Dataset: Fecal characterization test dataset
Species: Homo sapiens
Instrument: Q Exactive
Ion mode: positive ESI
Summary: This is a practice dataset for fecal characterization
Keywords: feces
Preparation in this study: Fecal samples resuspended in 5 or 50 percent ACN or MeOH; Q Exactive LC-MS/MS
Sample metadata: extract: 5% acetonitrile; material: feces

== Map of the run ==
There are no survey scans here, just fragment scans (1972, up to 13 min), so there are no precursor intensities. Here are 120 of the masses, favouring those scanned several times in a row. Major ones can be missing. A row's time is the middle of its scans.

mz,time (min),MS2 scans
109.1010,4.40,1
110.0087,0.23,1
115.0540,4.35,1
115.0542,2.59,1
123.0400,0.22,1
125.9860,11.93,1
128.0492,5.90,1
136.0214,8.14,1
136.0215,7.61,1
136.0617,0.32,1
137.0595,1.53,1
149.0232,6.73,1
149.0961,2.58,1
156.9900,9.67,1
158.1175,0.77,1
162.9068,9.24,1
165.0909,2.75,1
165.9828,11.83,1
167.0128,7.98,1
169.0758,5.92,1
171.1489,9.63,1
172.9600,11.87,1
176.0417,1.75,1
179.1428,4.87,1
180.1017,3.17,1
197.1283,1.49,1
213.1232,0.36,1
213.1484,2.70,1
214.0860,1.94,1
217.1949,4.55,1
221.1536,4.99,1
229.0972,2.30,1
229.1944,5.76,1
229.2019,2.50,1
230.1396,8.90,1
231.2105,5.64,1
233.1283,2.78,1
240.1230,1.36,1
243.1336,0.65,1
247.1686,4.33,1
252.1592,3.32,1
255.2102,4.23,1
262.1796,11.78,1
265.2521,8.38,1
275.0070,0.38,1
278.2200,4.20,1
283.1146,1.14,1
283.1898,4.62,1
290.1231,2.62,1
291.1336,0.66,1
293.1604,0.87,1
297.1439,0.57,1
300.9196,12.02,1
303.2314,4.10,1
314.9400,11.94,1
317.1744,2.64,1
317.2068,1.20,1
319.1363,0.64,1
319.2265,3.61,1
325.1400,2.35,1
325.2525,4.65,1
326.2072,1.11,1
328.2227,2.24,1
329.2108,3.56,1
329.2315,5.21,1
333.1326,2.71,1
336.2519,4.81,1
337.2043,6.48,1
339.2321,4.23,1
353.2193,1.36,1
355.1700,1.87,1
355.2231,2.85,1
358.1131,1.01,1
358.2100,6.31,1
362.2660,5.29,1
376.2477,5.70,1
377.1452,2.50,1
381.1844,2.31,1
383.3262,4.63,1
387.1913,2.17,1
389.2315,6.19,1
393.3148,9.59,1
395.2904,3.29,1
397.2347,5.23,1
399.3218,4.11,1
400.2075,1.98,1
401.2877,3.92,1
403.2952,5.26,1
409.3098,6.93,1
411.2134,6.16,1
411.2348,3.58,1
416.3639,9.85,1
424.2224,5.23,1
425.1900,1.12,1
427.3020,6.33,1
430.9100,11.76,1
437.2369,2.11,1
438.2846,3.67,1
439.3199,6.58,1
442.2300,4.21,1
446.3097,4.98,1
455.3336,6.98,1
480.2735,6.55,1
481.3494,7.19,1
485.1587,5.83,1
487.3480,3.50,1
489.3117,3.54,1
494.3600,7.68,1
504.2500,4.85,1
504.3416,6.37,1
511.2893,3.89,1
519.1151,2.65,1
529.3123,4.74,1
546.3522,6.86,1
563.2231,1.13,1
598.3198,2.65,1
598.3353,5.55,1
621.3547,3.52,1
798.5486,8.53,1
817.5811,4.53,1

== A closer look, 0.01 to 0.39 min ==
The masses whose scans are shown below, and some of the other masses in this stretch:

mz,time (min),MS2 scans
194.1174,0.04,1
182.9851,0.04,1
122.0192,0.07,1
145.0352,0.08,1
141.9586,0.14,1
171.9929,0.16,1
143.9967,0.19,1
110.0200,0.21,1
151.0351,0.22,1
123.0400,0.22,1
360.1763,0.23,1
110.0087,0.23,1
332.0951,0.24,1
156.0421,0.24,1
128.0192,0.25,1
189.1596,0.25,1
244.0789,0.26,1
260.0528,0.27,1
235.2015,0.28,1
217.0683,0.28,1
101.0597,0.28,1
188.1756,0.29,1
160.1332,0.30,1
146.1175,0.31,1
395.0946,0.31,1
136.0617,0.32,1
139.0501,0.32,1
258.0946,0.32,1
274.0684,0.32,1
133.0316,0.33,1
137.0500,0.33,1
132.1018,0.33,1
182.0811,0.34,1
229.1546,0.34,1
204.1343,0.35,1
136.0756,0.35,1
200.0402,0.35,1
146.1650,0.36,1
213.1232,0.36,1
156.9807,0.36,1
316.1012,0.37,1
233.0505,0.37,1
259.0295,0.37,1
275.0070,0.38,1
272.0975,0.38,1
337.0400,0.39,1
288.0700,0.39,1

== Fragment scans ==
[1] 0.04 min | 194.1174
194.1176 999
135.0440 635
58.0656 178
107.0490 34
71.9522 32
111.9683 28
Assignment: [M]+ of C11H16NO2; a weak lead is (4-carboxyphenyl)methyl-trimethylazanium, C[N+](C)(C)Cc1ccc(C(=O)O)cc1 or something close to it.
Possible structures for C11H16NO2 [M]+ (probability): (4-carboxyphenyl)methyl-trimethylazanium, C[N+](C)(C)Cc1ccc(C(=O)O)cc1, p=0.35; (3-carboxyphenyl)methyl-trimethylazanium, C[N+](C)(C)Cc1cccc(C(=O)O)c1, p=0.06; not listed, p=0.59
Peaks: 58.0656: C3H8N+ (loss of C8H8O2); 107.0490: C7H7O+ (loss of C4H9NO); 135.0440: C8H7O2+ (loss of C3H9N); 194.1176: C11H16NO2+ precursor

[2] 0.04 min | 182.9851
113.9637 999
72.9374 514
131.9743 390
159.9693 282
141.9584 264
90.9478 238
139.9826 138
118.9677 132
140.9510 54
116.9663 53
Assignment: Reads as inorganic or metal-containing ion.

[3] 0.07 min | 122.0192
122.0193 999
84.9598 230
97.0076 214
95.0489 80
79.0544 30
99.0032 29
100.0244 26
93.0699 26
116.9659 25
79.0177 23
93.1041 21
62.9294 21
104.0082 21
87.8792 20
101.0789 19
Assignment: Likely magnesium adduct ion: MgC3H7O2Na+. A better scan would help confirm this.

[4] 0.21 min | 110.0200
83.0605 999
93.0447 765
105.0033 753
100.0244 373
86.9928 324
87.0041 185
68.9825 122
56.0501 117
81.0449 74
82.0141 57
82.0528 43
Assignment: Reads as inorganic or metal-containing ion. A better scan would help confirm this.

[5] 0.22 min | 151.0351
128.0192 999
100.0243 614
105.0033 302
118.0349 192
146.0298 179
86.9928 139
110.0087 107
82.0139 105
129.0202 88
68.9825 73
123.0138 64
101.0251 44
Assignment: Likely magnesium adduct ion: MgC5H7N2O2+.

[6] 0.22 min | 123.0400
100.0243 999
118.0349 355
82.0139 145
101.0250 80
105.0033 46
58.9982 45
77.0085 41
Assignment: Likely magnesium adduct ion: MgC4H7N2O+.

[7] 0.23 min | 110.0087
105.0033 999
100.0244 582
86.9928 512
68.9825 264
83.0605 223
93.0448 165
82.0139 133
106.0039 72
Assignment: Likely magnesium adduct ion: MgC3H4NO2+.

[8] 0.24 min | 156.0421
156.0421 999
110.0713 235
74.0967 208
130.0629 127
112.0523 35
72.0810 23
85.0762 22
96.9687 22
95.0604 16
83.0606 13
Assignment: Mass differences fit CO2 to 112.0523. Fragments with one fitting formula: 72.0810 C4H10N+. No formula scored well. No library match.

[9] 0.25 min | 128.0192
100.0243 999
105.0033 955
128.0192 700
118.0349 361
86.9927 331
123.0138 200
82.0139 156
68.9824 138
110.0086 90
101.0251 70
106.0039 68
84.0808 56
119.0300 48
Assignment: Likely magnesium adduct ion: MgC3H6NO3+.

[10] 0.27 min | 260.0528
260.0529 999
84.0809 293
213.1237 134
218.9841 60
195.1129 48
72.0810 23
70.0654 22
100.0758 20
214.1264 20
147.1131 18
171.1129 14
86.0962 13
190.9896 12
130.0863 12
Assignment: Ion formula probably C6H15NO8P+. The call may need more than this one scan.
Possible structures for C6H14NO8P [M+H]+ (probability): glycero-3-phosphoserine, NC(COP(=O)(O)OCC(O)CO)C(=O)O, p=0.39; not listed, p=0.61
Peaks: 70.0654: C4H8N+ (loss of C2H7O8P); 72.0810: C4H10N+ (loss of C2H5O8P); 84.0809: C5H10N+ (loss of CH5O8P); 86.0962: C5H12N+ (loss of CH3O8P); 100.0758: C5H10NO+ (loss of CH5O7P); 130.0863: C6H12NO2+ (loss of H3O6P); 260.0529: C6H15NO8P+ precursor

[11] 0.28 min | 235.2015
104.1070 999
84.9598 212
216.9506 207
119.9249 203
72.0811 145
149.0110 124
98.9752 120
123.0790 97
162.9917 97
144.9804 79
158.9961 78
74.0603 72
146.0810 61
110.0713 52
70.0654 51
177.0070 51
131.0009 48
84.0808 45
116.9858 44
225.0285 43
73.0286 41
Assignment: Fragments with one fitting formula: 104.1070 C5H14NO+, 74.0603 C3H8NO+, 72.0811 C4H10N+. Possible markers: 104.1070 (choline). No formula scored well. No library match.

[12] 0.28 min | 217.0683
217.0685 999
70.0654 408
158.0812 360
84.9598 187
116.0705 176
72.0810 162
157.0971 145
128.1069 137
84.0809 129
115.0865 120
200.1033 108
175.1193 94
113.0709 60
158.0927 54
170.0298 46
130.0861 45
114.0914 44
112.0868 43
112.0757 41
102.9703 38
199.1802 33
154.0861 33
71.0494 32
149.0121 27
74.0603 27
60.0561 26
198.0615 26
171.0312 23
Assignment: Fragments with one fitting formula: 113.0709 C5H9N2O+, 112.0757 C6H10NO+, 74.0603 C3H8NO+, 71.0494 C4H7O+, 70.0654 C4H8N+. Possible markers: 70.0654 (proline immonium). No formula scored well. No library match.

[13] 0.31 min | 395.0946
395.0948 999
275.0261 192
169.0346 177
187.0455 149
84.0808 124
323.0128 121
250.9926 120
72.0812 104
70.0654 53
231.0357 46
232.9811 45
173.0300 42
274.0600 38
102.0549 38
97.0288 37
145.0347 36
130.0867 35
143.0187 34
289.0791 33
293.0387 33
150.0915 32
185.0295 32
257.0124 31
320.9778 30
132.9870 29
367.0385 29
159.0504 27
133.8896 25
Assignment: Fragments with one fitting formula: 150.0915 C9H12NO+, 130.0867 C6H12NO2+, 102.0549 C4H8NO2+, 97.0288 C5H5O2+, 84.0808 C5H10N+, 72.0812 C4H10N+, 70.0654 C4H8N+. Possible markers: 84.0808 (lysine or pipecolate immonium), 70.0654 (proline immonium). No formula scored well. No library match.

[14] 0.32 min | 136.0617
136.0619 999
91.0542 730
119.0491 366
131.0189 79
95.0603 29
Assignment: Ion formula C5H6N5+; adduct and structure open.

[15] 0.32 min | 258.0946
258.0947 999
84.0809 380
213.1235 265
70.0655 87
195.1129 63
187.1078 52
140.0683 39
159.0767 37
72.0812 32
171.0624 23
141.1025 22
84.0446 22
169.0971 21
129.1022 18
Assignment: Ion formula probably C9H17NNaO6+. Another ion of the same compound would help confirm this.
Peaks: 70.0655: C4H8N+ (loss of C5H9NaO6); 72.0812: C4H10N+ (loss of C5H7NaO6); 84.0446: C4H6NO+ (loss of C5H11NaO5); 84.0809: C5H10N+ (loss of C4H7NaO6); 140.0683: C5H11NNaO2+ (loss of C4H6O4); 171.0624: C6H12NaO4+ (loss of C3H5NO2); 258.0947: C9H17NNaO6+ precursor

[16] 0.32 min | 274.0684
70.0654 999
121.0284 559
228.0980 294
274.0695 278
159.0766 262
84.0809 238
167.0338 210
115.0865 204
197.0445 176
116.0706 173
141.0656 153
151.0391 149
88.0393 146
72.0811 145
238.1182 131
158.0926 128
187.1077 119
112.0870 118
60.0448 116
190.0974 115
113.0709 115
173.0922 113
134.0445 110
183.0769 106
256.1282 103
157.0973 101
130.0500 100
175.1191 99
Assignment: Fragments with one fitting formula: 159.0766 C6H11N2O3+, 158.0926 C6H12N3O2+, 157.0973 C7H13N2O2+, 141.0656 C6H9N2O2+, 130.0500 C5H8NO3+, 116.0706 C5H10NO2+, 115.0865 C5H11N2O+, 113.0709 C5H9N2O+, 112.0870 C5H10N3+, 88.0393 C3H6NO2+, 84.0809 C5H10N+, 72.0811 C4H10N+, 70.0654 C4H8N+, 60.0448 C2H6NO+. Possible markers: 84.0809 (lysine or pipecolate immonium), 70.0654 (proline immonium). Candidate ion formulas, none certain: C7H17NO8P+ 0.14. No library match.

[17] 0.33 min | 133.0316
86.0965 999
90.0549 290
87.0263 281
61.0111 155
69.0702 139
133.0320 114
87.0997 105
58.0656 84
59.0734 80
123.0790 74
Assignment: Mass differences fit CH2O2 to 87.0263. Fragments with one fitting formula: 69.0702 C5H9+. No formula scored well. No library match.

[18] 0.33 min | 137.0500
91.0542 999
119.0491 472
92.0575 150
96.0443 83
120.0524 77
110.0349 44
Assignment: No formula scored well. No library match.

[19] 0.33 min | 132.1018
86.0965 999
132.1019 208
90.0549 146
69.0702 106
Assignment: [M+H]+ of C6H13NO2; a weak lead is Leucine, CC(C)CC(N)C(=O)O or something close to it. Class: Carboxylic acids and derivatives.
Peaks: 69.0702: C5H9+ (loss of CH5NO2); 86.0965: C5H12N+ (loss of CH2O2); 90.0549: C3H8NO2+ (loss of C3H6); 132.1019: C6H14NO2+ precursor

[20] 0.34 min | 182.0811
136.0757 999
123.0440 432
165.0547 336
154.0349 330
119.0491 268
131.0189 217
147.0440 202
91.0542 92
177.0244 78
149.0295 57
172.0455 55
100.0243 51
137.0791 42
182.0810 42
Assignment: [M+H]+ of C9H11NO3, probably Tyrosine, NC(Cc1ccc(O)cc1)C(=O)O. Class: Carboxylic acids and derivatives.
Possible structures for C9H11NO3 [M+H]+ (probability): Tyrosine, NC(Cc1ccc(O)cc1)C(=O)O, p=0.81; not listed, p=0.19
Peaks: 91.0542: C7H7+ benzyl/tropylium; 119.0491: C8H7O+ (loss of CH5NO2); 123.0440: C7H7O2+ (loss of C2H5NO); 136.0757: C8H10NO+ tyrosine immonium; 147.0440: C9H7O2+ (loss of H2O + NH3); 165.0547: C9H9O3+ (loss of NH3); 182.0810: C9H12NO3+ precursor

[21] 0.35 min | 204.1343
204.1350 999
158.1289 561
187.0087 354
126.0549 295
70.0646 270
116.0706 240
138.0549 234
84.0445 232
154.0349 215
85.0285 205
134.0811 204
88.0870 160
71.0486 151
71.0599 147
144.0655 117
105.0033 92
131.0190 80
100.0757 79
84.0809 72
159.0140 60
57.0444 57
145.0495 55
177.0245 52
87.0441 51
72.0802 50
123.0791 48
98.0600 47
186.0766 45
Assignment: C8H18N3O3+; most likely C8H17N3O3 as [M+H]+. No structure assigned.
Peaks: 57.0444: C2H5N2+ (loss of C6H13NO3); 70.0646: C4H8N+ (loss of C4H10N2O3); 71.0486: C4H7O+ (loss of C4H11N3O2); 71.0599: C3H7N2+ (loss of C5H11NO3); 72.0802: C4H10N+ (loss of C4H8N2O3); 84.0445: C4H6NO+ (loss of C4H12N2O2); 84.0809: C5H10N+ (loss of C3H8N2O3); 85.0285: C4H5O2+ (loss of C4H13N3O); 87.0441: C4H7O2+ (loss of C4H11N3O); 88.0870: C3H10N3+ (loss of C5H8O3); 98.0600: C5H8NO+ (loss of C3H10N2O2); 100.0757: C5H10NO+ (loss of C3H8N2O2); 116.0706: C5H10NO2+ (loss of C3H8N2O); 126.0549: C6H8NO2+; 134.0811: C5H12NO3+ (loss of C3H6N2); 144.0655: C6H10NO3+ (loss of C2H8N2); 158.1289: C7H16N3O+ (loss of CH2O2); 204.1350: C8H18N3O3+ precursor

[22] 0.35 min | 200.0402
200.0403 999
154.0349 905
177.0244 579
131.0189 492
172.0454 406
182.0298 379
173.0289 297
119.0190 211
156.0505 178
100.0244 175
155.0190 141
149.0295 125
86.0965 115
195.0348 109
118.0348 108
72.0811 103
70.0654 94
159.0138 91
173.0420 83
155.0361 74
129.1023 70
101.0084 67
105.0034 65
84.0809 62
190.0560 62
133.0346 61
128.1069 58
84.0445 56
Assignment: Mass differences fit H2O to 182.0298, HCN to 173.0289, CO to 172.0454, CH2O2 to 154.0349. No formula scored well. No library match.

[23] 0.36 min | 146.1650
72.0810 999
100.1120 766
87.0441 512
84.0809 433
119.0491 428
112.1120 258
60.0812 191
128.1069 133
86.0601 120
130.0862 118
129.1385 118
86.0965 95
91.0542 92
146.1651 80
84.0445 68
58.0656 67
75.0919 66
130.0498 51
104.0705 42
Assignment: [M+H]+ of C7H19N3; best candidate, uncertain: spermidine, NCCCCNCCCN. Class: Organonitrogen compounds.
Possible structures for C7H19N3 [M+H]+ (probability): spermidine, NCCCCNCCCN, p=0.65; not listed, p=0.35
Peaks: 58.0656: C3H8N+ (loss of C4H12N2); 60.0812: C3H10N+ (loss of C4H10N2); 72.0810: C4H10N+ (loss of C3H10N2); 75.0919: C3H11N2+ (loss of C4H9N); 86.0965: C5H12N+ (loss of C2H8N2); 100.1120: C6H14N+ (loss of CH6N2); 129.1385: C7H17N2+ (loss of NH3); 146.1651: C7H20N3+ precursor

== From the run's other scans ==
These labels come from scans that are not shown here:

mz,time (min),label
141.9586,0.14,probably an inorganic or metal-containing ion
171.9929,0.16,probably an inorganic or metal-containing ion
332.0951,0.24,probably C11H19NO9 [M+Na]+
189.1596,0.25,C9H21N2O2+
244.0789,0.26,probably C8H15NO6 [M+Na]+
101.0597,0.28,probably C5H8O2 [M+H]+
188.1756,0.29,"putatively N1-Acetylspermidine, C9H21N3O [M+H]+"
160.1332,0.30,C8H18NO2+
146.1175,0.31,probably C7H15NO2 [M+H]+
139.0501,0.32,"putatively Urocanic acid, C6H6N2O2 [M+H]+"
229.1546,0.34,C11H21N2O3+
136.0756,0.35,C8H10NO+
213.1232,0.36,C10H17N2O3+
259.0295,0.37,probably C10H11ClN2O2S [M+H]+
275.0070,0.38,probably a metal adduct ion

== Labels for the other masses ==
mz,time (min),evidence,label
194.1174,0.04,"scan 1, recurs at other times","tentatively (4-carboxyphenyl)methyl-trimethylazanium or an isomer, C11H16NO2 [M]+, usually a lab contaminant (perhaps background, or a peak's tail)"
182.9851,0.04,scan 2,probably an inorganic or metal-containing ion
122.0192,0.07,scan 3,probably a magnesium adduct ion
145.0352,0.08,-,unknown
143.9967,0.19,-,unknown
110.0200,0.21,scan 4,probably an inorganic or metal-containing ion
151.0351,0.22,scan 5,probably a magnesium adduct ion
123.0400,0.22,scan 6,probably a magnesium adduct ion
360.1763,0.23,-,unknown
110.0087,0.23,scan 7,probably a magnesium adduct ion
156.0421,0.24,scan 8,unknown
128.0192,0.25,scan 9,probably a magnesium adduct ion
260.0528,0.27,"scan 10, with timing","tentatively C6H15NO8P+, though it may just be [M+K]+ of the molecule that gives 244.0789 (C8H15NO6)"
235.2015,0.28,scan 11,unknown
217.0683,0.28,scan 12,unknown
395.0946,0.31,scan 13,unknown
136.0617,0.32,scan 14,probably C5H6N5+
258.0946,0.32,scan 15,tentatively C9H17NNaO6+
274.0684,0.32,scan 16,unknown
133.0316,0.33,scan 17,unknown
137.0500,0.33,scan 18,unknown
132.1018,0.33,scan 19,"tentatively Leucine or an isomer, C6H13NO2 [M+H]+"
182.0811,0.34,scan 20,"likely Tyrosine, C9H11NO3 [M+H]+"
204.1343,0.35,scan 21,probably C8H17N3O3 [M+H]+
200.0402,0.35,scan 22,unknown
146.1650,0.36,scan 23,"tentatively spermidine, C7H19N3 [M+H]+"
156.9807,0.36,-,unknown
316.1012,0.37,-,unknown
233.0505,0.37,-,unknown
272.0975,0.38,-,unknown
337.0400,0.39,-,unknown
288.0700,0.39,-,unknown